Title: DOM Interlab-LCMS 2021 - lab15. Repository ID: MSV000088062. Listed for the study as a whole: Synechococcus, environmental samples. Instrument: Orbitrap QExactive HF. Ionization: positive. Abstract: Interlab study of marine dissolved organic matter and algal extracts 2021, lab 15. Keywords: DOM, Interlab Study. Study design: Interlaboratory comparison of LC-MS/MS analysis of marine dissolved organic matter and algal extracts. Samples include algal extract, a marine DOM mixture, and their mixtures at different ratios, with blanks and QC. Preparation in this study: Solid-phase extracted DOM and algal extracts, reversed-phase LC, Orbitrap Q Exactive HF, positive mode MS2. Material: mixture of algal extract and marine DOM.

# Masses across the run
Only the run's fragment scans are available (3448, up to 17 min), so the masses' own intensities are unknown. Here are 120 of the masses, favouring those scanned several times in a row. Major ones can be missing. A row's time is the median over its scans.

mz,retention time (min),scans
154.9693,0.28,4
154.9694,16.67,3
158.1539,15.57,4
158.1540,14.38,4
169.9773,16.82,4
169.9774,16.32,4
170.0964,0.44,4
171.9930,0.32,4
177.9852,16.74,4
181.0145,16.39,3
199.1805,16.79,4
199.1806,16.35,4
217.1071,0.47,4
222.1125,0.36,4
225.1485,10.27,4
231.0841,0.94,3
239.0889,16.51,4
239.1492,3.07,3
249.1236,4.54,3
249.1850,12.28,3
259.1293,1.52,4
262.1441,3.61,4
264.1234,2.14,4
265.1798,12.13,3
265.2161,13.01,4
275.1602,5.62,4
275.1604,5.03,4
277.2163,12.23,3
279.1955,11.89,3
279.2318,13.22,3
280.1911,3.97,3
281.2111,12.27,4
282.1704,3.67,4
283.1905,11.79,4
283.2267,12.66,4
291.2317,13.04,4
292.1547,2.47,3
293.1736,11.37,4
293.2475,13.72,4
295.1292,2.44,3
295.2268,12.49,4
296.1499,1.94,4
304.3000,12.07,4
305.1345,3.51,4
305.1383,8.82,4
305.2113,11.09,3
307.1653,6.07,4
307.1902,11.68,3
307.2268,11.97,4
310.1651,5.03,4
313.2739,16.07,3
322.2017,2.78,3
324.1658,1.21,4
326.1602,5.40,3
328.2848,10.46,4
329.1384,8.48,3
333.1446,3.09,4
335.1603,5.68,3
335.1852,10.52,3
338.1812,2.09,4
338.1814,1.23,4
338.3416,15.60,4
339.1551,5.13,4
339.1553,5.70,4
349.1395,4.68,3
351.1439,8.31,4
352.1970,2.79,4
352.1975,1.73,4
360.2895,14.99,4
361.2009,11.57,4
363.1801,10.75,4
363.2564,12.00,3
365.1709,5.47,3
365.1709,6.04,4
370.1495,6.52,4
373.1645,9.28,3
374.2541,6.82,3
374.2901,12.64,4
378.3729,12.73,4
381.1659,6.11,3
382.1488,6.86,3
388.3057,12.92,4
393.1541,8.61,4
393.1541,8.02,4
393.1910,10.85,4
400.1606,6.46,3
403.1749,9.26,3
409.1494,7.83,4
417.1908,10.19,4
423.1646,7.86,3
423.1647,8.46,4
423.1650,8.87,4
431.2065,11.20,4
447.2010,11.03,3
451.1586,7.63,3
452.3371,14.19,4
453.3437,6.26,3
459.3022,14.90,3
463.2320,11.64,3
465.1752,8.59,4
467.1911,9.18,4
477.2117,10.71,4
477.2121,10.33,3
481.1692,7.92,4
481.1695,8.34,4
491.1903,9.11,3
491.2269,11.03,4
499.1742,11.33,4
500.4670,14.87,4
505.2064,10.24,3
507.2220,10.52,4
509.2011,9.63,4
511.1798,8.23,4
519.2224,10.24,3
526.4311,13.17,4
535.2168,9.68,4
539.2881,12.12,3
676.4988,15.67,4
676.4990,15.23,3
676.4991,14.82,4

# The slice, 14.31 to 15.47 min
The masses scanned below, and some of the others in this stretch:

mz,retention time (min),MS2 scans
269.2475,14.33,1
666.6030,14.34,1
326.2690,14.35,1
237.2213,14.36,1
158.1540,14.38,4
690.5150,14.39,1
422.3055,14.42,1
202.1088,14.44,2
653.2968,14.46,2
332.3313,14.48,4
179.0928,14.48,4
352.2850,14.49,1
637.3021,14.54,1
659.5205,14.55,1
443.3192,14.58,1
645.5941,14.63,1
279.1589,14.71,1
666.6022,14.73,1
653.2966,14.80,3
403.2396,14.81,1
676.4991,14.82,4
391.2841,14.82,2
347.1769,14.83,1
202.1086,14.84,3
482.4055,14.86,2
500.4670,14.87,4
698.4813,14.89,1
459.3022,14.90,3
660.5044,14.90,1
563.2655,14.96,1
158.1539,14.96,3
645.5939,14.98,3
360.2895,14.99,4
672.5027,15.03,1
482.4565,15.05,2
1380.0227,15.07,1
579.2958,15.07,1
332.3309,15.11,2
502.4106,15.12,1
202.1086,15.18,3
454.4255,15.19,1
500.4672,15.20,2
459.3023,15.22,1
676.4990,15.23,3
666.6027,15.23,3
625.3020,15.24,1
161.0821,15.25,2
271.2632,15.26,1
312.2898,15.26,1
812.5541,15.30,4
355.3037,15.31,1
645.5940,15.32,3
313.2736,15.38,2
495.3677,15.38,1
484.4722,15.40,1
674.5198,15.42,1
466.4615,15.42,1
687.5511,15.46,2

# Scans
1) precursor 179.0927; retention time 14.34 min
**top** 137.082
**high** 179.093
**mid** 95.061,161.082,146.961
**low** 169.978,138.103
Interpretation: C8H11N4O+; most likely C8H10N4O as [M+H]+. No structure assigned. (p = 0.89).
Assigned peaks:
- 95.061: C5H7N2+ loss of C3H4N2O
- 137.082: C6H9N4+ loss of C2H2O
- 161.082: C8H9N4+ loss of H2O
- 179.093: precursor

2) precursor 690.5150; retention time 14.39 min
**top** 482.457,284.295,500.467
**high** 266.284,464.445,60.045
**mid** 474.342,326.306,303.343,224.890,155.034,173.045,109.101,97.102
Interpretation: Probably HexCer 31:1;O4, C37H71NO10, as [M+H]+. (p = 0.78).
Assigned peaks:
- 60.045: C2H6NO+
- 97.102: C7H13+
- 109.101: C8H13+
- 155.034: C7H7O4+
- 173.045: C7H9O5+
- 266.284: C18H36N+
- 284.295: C18H38NO+
- 326.306: C20H40NO2+
- 474.342: C25H48NO7+
- 482.457: C30H60NO3+
- 500.467: C30H62NO4+

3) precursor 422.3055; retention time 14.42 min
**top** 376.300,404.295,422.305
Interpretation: Ion formula C28H40NO2+; adduct and structure open. (p = 0.98). Class: Prenol lipids.
Assigned peaks:
- 376.300: C27H38N+ loss of CH2O2
- 404.295: C28H38NO+ loss of H2O
- 422.305: precursor

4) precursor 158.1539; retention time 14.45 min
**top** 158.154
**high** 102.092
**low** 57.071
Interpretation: C9H20NO+; most likely C9H19NO as [M+H]+. No structure assigned. (p = 0.98).
Assigned peaks:
- 57.071: C4H9+
- 102.092: C5H12NO+ loss of C4H8
- 158.154: precursor

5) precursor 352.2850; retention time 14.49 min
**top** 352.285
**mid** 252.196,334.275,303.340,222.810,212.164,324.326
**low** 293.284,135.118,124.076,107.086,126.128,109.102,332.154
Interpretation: Ion formula C21H38NO3+; adduct and structure open. (p = 0.93).
Assigned peaks:
- 107.086: C8H11+
- 109.102: C8H13+
- 124.076: C7H10NO+
- 126.128: C8H16N+
- 135.118: C10H15+
- 212.164: C12H22NO2+
- 252.196: C15H26NO2+
- 293.284: C20H37O+ loss of CHNO2
- 334.275: C21H36NO2+ loss of H2O
- 352.285: precursor

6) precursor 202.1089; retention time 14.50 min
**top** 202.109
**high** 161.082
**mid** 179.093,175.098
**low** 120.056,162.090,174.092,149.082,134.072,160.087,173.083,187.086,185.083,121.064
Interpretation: Ion formula C10H12N5+; adduct and structure open. (p = 1.00).
Assigned peaks:
- 120.056: C6H6N3+ loss of C4H6N2
- 134.072: C7H8N3+ loss of C3H4N2
- 149.082: C7H9N4+ loss of C3H3N
- 160.087: C9H10N3+ loss of CH2N2
- 161.082: C8H9N4+ loss of C2H3N
- 162.090: C8H10N4+•
- 173.083: C9H9N4+ loss of CH3N
- 175.098: C9H11N4+ loss of HCN
- 185.083: C10H9N4+ loss of NH3
- 202.109: precursor

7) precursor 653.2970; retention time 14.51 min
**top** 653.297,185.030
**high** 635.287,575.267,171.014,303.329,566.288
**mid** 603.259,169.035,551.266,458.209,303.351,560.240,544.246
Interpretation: Tentative composition C37H41N4O7+.

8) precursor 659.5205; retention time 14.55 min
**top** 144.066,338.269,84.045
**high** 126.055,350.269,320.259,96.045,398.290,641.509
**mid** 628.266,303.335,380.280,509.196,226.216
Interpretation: C36H71N2O8+; most likely C36H70N2O8 as [M+H]+. No structure assigned. (p = 0.82).
Assigned peaks:
- 84.045: C4H6NO+
- 96.045: C5H6NO+
- 126.055: C6H8NO2+
- 144.066: C6H10NO3+
- 226.216: C14H28NO+
- 320.259: C20H34NO2+
- 338.269: C20H36NO3+
- 350.269: C21H36NO3+
- 398.290: C22H40NO5+
- 641.509: C36H69N2O7+ loss of H2O

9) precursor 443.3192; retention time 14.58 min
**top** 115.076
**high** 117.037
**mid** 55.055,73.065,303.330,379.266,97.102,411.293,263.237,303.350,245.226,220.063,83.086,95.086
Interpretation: Tentative composition C25H47O4S+. (p = 0.65).
Assigned peaks:
- 55.055: C4H7+
- 73.065: C4H9O+
- 83.086: C6H11+
- 95.086: C7H11+
- 97.102: C7H13+
- 115.076: C6H11O2+
- 117.037: C5H9OS+
- 245.226: C18H29+
- 263.237: C18H31O+
- 379.266: C23H39O2S+
- 411.293: C24H43O3S+ loss of CH4O

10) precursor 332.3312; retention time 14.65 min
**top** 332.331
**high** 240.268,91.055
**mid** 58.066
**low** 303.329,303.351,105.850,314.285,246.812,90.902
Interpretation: [M]+ of C23H42N; a weak lead is Benzyl-dimethyl-tetradecylammonium, CCCCCCCCCCCCCC[N+](C)(C)Cc1ccccc1 or something close to it. (p = 0.62). Class: Benzene and substituted derivatives. A better scan would help confirm this.
Ranked candidates for C23H42N [M]+:
- Benzyl-dimethyl-tetradecylammonium, CCCCCCCCCCCCCC[N+](C)(C)Cc1ccccc1 0.44
- none of these 0.56
Assigned peaks:
- 58.066: C3H8N+
- 91.055: C7H7+
- 240.268: C16H34N+ loss of C7H8
- 332.331: precursor

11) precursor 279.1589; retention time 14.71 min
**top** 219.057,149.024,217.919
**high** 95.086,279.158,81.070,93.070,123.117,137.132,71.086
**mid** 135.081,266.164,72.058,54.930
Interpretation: C16H23O4+; most likely C16H22O4 as [M+H]+. No structure assigned. (p = 0.80).
Ranked candidates for C16H22O4 [M+H]+:
- Octyl hydrogen phthalate, CCCCCCCCOC(=O)c1ccccc1C(=O)O 0.13
- 2-Methyl butyl propyl phthalate, CCCOC(=O)c1ccccc1C(=O)OCC(C)CC 0.05
- Diisobutyl phthalate, CC(C)COC(=O)c1ccccc1C(=O)OCC(C)C 0.03
- none of these 0.79
Assigned peaks:
- 71.086: C5H11+
- 81.070: C6H9+
- 93.070: C7H9+
- 95.086: C7H11+
- 123.117: C9H15+
- 135.081: C9H11O+
- 137.132: C10H17+
- 149.024: C8H5O3+
- 279.158: precursor

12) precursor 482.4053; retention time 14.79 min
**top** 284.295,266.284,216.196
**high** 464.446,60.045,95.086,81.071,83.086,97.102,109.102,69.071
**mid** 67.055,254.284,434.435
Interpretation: Fragments with one fitting formula: 109.102 C8H13+, 97.102 C7H13+, 95.086 C7H11+, 83.086 C6H11+, 81.071 C6H9+, 69.071 C5H9+, 67.055 C5H7+, 60.045 C2H6NO+.

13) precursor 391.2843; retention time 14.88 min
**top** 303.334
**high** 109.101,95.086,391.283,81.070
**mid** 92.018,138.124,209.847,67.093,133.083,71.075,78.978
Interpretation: Tentative composition C24H39O4+.

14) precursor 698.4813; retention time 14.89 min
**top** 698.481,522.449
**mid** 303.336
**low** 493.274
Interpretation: C36H69NNaO10+; most likely C36H69NO10 as [M+Na]+. No structure assigned. This ion alone may not settle the call. (p = 0.90).
Assigned peaks:
- 522.449: C30H61NNaO4+
- 698.481: precursor

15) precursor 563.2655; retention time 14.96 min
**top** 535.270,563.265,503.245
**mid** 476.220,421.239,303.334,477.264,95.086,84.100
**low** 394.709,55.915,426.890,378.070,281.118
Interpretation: Tentative composition C34H35N4O4+. (p = 0.82).
Ranked candidates for C34H34N4O4 [M+H]+:
- C=CC1=C(C)c2cc3[nH]c(cc4nc(cc5[nH]c(cc1n2)c(C)c5CCC(=O)O)C(CCOC=O)=C4C)c(C)c3C=C 0.20
- none of these 0.80
Assigned peaks:
- 95.086: C7H11+
- 476.220: C30H28N4O2+•
- 477.264: C31H33N4O+ loss of C3H2O3
- 503.245: C32H31N4O2+ loss of C2H4O2
- 535.270: C33H35N4O3+ loss of CO
- 563.265: precursor

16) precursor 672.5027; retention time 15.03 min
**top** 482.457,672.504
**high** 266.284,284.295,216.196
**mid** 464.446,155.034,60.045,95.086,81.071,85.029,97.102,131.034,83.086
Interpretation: Tentative composition C37H70NO9+. This ion alone may not settle the call. (p = 0.70).
Assigned peaks:
- 60.045: C2H6NO+
- 81.071: C6H9+
- 83.086: C6H11+
- 85.029: C4H5O2+
- 95.086: C7H11+
- 97.102: C7H13+
- 131.034: C5H7O4+
- 155.034: C7H7O4+
- 216.196: C12H26NO2+
- 266.284: C18H36N+
- 284.295: C18H38NO+
- 464.446: C30H58NO2+
- 482.457: C30H60NO3+
- 672.504: precursor

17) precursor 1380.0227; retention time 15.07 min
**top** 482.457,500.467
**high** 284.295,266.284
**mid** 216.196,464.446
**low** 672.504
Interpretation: Probably HexCer 31:1;O4, C37H71NO10, as [2M+H]+. This ion alone may not settle the call. (p = 0.72).
Assigned peaks:
- 216.196: C12H26NO2+
- 266.284: C18H36N+
- 284.295: C18H38NO+
- 464.446: C30H58NO2+
- 482.457: C30H60NO3+
- 500.467: C30H62NO4+

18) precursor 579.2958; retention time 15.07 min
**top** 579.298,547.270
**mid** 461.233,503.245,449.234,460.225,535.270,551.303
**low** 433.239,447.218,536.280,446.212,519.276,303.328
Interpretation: C35H39N4O4+; most likely C35H38N4O4 as [M+H]+. No structure assigned. (p = 0.89).
Ranked candidates for C35H38N4O4 [M+H]+:
- C=Cc1c2[nH]c(c1C)C=C1NC(=C3c4[nH]c(c(C)c4C(=O)C3C(=O)OC)C=c3[nH]c(c(C)c3CC)=C2)C(CCC=O)C1C 0.26
- C=Cc1c2[nH]c(c1C)C=C1NC(=C3c4[nH]c(c(C)c4C(=O)C3C(=O)OC)C=c3[nH]c(c(C=O)c3CC)=C2)C(CCC)C1C 0.07
- C=C1C(=O)c2c(C)c3cc4nc(cc5nc(cc6[nH]c(c1c2[nH]3)C(CCC(=O)OC)C6C)C(C)=C5COC)C(C)=C4CC 0.06
- none of these 0.61
Assigned peaks:
- 433.239: C29H29N4+
- 447.218: C29H27N4O+
- 449.234: C29H29N4O+
- 460.225: C27H30N3O4+
- 461.233: C30H29N4O+
- 503.245: C32H31N4O2+ loss of C3H8O2
- 535.270: C33H35N4O3+ loss of C2H4O
- 547.270: C34H35N4O3+ loss of CH4O
- 551.303: C34H39N4O3+ loss of CO
- 579.298: precursor

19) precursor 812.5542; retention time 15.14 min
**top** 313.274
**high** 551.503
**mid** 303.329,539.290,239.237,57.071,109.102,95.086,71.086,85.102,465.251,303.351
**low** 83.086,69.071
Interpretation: [M+NH4]+ of SQDG 16:0_16:0, C41H78O12S (rule-based lipid annotation). Branching and the place of the chain on the backbone are not determined.
Assigned peaks:
- 57.071: C4H9+
- 71.086: C5H11+
- 85.102: C6H13+
- 95.086: C7H11+
- 109.102: C8H13+
- 239.237: C16H31O+
- 313.274: C19H37O3+
- 465.251: C22H41O8S+
- 539.290: C25H47O10S+
- 551.503: C35H67O4+

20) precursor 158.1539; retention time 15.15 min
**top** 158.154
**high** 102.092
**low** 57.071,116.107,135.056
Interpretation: C9H20NO+; most likely C9H19NO as [M+H]+. No structure assigned. (p = 0.98).
Assigned peaks:
- 57.071: C4H9+
- 102.092: C5H12NO+ loss of C4H8
- 158.154: precursor

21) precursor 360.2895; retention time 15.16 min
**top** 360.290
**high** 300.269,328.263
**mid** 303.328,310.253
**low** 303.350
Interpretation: Ion formula C23H38NO2+; adduct and structure open. (p = 0.99).
Assigned peaks:
- 300.269: C21H34N+ loss of C2H4O2
- 310.253: C22H32N+
- 328.263: C22H34NO+ loss of CH4O
- 360.290: precursor

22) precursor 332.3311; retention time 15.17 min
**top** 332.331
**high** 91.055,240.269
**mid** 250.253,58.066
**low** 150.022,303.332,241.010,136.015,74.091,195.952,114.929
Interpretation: Benzyl-dimethyl-tetradecylammonium, CCCCCCCCCCCCCC[N+](C)(C)Cc1ccccc1 or a close isomer (C23H42N, [M]+). (p = 0.93).
Assigned peaks:
- 58.066: C3H8N+
- 91.055: C7H7+
- 240.269: C16H34N+ loss of C7H8
- 250.253: C17H32N+ loss of C6H10
- 332.331: precursor

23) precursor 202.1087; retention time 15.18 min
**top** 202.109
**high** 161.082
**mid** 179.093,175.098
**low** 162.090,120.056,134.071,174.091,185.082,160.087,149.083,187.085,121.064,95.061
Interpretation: Ion formula C10H12N5+; adduct and structure open. (p = 1.00).
Assigned peaks:
- 120.056: C6H6N3+ loss of C4H6N2
- 134.071: C7H8N3+ loss of C3H4N2
- 149.083: C7H9N4+ loss of C3H3N
- 160.087: C9H10N3+ loss of CH2N2
- 161.082: C8H9N4+ loss of C2H3N
- 162.090: C8H10N4+•
- 175.098: C9H11N4+ loss of HCN
- 185.082: C10H9N4+ loss of NH3
- 202.109: precursor

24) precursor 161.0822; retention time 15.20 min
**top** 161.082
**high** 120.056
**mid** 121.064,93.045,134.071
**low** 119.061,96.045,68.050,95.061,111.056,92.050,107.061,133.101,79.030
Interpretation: Ion formula C8H9N4+; adduct and structure open. (p = 1.00).
Assigned peaks:
- 68.050: C4H6N+ loss of C4H3N3
- 79.030: C4H3N2+ loss of C4H6N2
- 92.050: C6H6N+ loss of C2H3N3
- 93.045: C5H5N2+ loss of C3H4N2
- 95.061: C5H7N2+ loss of C3H2N2
- 107.061: C6H7N2+ loss of C2H2N2
- 119.061: C7H7N2+ loss of CH2N2
- 120.056: C6H6N3+ loss of C2H3N
- 121.064: C6H7N3+•
- 134.071: C7H8N3+ loss of HCN
- 161.082: precursor

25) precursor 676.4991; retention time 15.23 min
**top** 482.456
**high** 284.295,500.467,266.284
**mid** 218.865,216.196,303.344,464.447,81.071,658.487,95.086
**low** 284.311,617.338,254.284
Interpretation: C36H70NO10+; most likely C36H69NO10 as [M+H]+. No structure assigned. (p = 0.94).
Ranked candidates for C36H69NO10 [M+H]+:
- CCCCCCCCCCCCCCCC(O)C(COC1OC(C(=O)O)C(O)C(O)C1O)NC(=O)C(O)CCCCCCCCCC (in silico) 0.19
- none of these 0.81
Assigned peaks:
- 81.071: C6H9+
- 95.086: C7H11+
- 216.196: C12H26NO2+
- 266.284: C18H36N+
- 284.295: C18H38NO+
- 464.447: C30H58NO2+
- 482.456: C30H60NO3+
- 500.467: C30H62NO4+

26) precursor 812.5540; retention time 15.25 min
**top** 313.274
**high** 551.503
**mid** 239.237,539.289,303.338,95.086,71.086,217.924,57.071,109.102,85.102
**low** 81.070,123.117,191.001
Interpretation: SQDG 16:0_16:0, C41H78O12S, [M+NH4]+; sulfoquinovosyldiacylglycerol by its class-specific fragments.
Assigned peaks:
- 57.071: C4H9+
- 71.086: C5H11+
- 85.102: C6H13+
- 95.086: C7H11+
- 109.102: C8H13+
- 217.924: CNO10S+
- 239.237: C16H31O+
- 313.274: C19H37O3+
- 539.289: C25H47O10S+
- 551.503: C35H67O4+

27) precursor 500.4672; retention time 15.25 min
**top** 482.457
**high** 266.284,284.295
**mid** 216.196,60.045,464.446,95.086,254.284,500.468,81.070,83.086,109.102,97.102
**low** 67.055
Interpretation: Ion formula C30H62NO4+; adduct and structure open. (p = 1.00).
Assigned peaks:
- 60.045: C2H6NO+
- 81.070: C6H9+
- 83.086: C6H11+
- 95.086: C7H11+
- 97.102: C7H13+
- 109.102: C8H13+
- 216.196: C12H26NO2+
- 254.284: C17H36N+
- 266.284: C18H36N+
- 284.295: C18H38NO+
- 464.446: C30H58NO2+ loss of 2 H2O
- 482.457: C30H60NO3+ loss of H2O
- 500.468: precursor

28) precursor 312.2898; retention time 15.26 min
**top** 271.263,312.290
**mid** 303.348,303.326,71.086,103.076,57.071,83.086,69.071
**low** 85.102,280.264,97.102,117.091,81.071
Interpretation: Tentative composition C19H38NO2+. (p = 0.75).
Assigned peaks:
- 57.071: C4H9+
- 69.071: C5H9+
- 71.086: C5H11+
- 83.086: C6H11+
- 103.076: C5H11O2+
- 271.263: C17H35O2+ loss of C2H3N
- 312.290: precursor

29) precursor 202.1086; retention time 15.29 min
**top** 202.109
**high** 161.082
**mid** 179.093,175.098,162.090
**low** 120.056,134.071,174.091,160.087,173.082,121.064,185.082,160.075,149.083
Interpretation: Ion formula C10H12N5+; adduct and structure open. (p = 1.00).
Assigned peaks:
- 120.056: C6H6N3+ loss of C4H6N2
- 134.071: C7H8N3+ loss of C3H4N2
- 149.083: C7H9N4+ loss of C3H3N
- 160.087: C9H10N3+ loss of CH2N2
- 161.082: C8H9N4+ loss of C2H3N
- 162.090: C8H10N4+•
- 173.082: C9H9N4+ loss of CH3N
- 175.098: C9H11N4+ loss of HCN
- 185.082: C10H9N4+ loss of NH3
- 202.109: precursor

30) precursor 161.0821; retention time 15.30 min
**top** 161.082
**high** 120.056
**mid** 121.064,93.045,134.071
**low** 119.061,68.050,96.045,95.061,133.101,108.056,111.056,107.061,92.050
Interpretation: Ion formula C8H9N4+; adduct and structure open. (p = 1.00).
Assigned peaks:
- 68.050: C4H6N+ loss of C4H3N3
- 92.050: C6H6N+ loss of C2H3N3
- 93.045: C5H5N2+ loss of C3H4N2
- 95.061: C5H7N2+ loss of C3H2N2
- 107.061: C6H7N2+ loss of C2H2N2
- 108.056: C5H6N3+ loss of C3H3N
- 119.061: C7H7N2+ loss of CH2N2
- 120.056: C6H6N3+ loss of C2H3N
- 121.064: C6H7N3+•
- 134.071: C7H8N3+ loss of HCN
- 161.082: precursor

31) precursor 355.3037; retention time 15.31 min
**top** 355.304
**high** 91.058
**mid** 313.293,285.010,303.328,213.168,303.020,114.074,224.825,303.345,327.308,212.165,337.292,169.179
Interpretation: Tentative composition C21H40NO3+. What was isolated is the M+1 isotope of that ion.

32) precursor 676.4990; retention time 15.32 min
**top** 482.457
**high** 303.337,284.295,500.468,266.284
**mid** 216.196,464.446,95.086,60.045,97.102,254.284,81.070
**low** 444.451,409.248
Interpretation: C36H70NO10+; most likely C36H69NO10 as [M+H]+. No structure assigned. (p = 0.93).
Ranked candidates for C36H69NO10 [M+H]+:
- CCCCCCCCCCCCCCCC(O)C(COC1OC(C(=O)O)C(O)C(O)C1O)NC(=O)C(O)CCCCCCCCCC (in silico) 0.19
- none of these 0.81
Assigned peaks:
- 60.045: C2H6NO+
- 81.070: C6H9+
- 95.086: C7H11+
- 97.102: C7H13+
- 216.196: C12H26NO2+
- 266.284: C18H36N+
- 284.295: C18H38NO+
- 464.446: C30H58NO2+
- 482.457: C30H60NO3+
- 500.468: C30H62NO4+

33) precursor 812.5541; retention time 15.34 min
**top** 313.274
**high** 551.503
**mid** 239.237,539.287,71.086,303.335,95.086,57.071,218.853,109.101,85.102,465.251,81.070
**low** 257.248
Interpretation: Level 3: SQDG 16:0_16:0 | C41H78O12S | [M+NH4]+.
Assigned peaks:
- 57.071: C4H9+
- 71.086: C5H11+
- 81.070: C6H9+
- 85.102: C6H13+
- 95.086: C7H11+
- 109.101: C8H13+
- 239.237: C16H31O+
- 313.274: C19H37O3+
- 465.251: C22H41O8S+
- 539.287: C25H47O10S+
- 551.503: C35H67O4+

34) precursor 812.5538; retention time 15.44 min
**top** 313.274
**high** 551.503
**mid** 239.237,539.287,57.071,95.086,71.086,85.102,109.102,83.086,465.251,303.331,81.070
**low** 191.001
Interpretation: Level 3: SQDG 16:0_16:0 | C41H78O12S | [M+NH4]+.
Assigned peaks:
- 57.071: C4H9+
- 71.086: C5H11+
- 81.070: C6H9+
- 83.086: C6H11+
- 85.102: C6H13+
- 95.086: C7H11+
- 109.102: C8H13+
- 239.237: C16H31O+
- 313.274: C19H37O3+
- 465.251: C22H41O8S+
- 551.503: C35H67O4+

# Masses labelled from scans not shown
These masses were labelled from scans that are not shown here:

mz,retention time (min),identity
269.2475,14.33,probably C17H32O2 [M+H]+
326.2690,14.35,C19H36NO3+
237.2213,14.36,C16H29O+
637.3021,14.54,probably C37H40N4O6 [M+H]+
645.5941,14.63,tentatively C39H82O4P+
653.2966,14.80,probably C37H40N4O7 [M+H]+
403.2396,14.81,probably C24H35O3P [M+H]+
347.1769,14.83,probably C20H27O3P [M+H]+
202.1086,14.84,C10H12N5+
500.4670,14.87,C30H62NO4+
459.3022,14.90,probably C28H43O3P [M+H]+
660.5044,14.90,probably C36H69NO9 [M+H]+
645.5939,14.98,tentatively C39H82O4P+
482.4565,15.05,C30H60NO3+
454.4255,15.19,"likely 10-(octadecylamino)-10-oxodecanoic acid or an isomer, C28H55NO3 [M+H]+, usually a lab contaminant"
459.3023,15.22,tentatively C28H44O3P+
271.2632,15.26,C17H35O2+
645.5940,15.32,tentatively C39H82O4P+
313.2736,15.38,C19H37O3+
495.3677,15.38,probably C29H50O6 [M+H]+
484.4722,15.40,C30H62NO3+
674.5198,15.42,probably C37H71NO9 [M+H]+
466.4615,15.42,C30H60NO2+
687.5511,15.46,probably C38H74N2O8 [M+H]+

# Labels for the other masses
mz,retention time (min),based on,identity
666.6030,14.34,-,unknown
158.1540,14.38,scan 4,probably C9H19NO [M+H]+
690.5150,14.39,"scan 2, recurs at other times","likely HexCer 31:1;O4, C37H71NO10 [M+H]+ (perhaps background, or a peak's tail)"
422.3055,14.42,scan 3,C28H40NO2+
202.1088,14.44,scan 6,C10H12N5+
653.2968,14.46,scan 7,tentatively C37H41N4O7+
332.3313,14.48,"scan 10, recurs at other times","tentatively Benzyl-dimethyl-tetradecylammonium or an isomer, C23H42N [M]+, usually a lab contaminant (perhaps background, or a peak's tail)"
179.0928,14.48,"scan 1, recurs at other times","probably C8H10N4O [M+H]+ (perhaps background, or a peak's tail)"
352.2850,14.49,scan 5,C21H38NO3+
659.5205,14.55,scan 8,probably C36H70N2O8 [M+H]+
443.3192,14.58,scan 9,tentatively C25H47O4S+
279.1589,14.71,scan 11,probably C16H22O4 [M+H]+
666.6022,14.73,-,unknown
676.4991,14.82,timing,probably [M+H]+ of the molecule that gives 698.4813 (C36H69NO10)
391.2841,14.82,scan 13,tentatively C24H39O4+
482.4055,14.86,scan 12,unknown
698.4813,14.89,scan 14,probably C36H69NO10 [M+Na]+
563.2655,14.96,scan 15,tentatively C34H35N4O4+
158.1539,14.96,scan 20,probably C9H19NO [M+H]+
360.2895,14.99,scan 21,C23H38NO2+
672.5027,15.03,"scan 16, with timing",probably [M+H-H2O]+ of the molecule that gives 1380.0227 (likely HexCer 31:1;O4)
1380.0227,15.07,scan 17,"likely HexCer 31:1;O4, C37H71NO10 [2M+H]+"
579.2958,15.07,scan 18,probably C35H38N4O4 [M+H]+
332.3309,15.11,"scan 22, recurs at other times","Benzyl-dimethyl-tetradecylammonium or an isomer, C23H42N [M]+, usually a lab contaminant (perhaps background, or a peak's tail)"
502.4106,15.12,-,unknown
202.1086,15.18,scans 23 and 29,C10H12N5+
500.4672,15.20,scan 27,C30H62NO4+
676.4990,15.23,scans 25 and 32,probably C36H69NO10 [M+H]+
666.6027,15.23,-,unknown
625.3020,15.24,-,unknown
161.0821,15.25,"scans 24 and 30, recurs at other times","C8H9N4+ (perhaps background, or a peak's tail)"
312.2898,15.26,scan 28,tentatively C19H38NO2+
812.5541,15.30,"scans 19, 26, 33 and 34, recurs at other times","SQDG 16:0_16:0, C41H78O12S [M+NH4]+ (perhaps background, or a peak's tail)"
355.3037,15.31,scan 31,perhaps an isotope peak of C21H40NO3+

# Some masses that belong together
- At 14.89 min, 2 masses probably come from one molecule, C36H69NO10: 698.4813 [M+Na]+ and 676.4991 [M+H]+.
- At 15.07 min, 2 masses probably come from one molecule, likely HexCer 31:1;O4 (C37H71NO10): 1380.0227 [2M+H]+ and 672.5027 [M+H-H2O]+.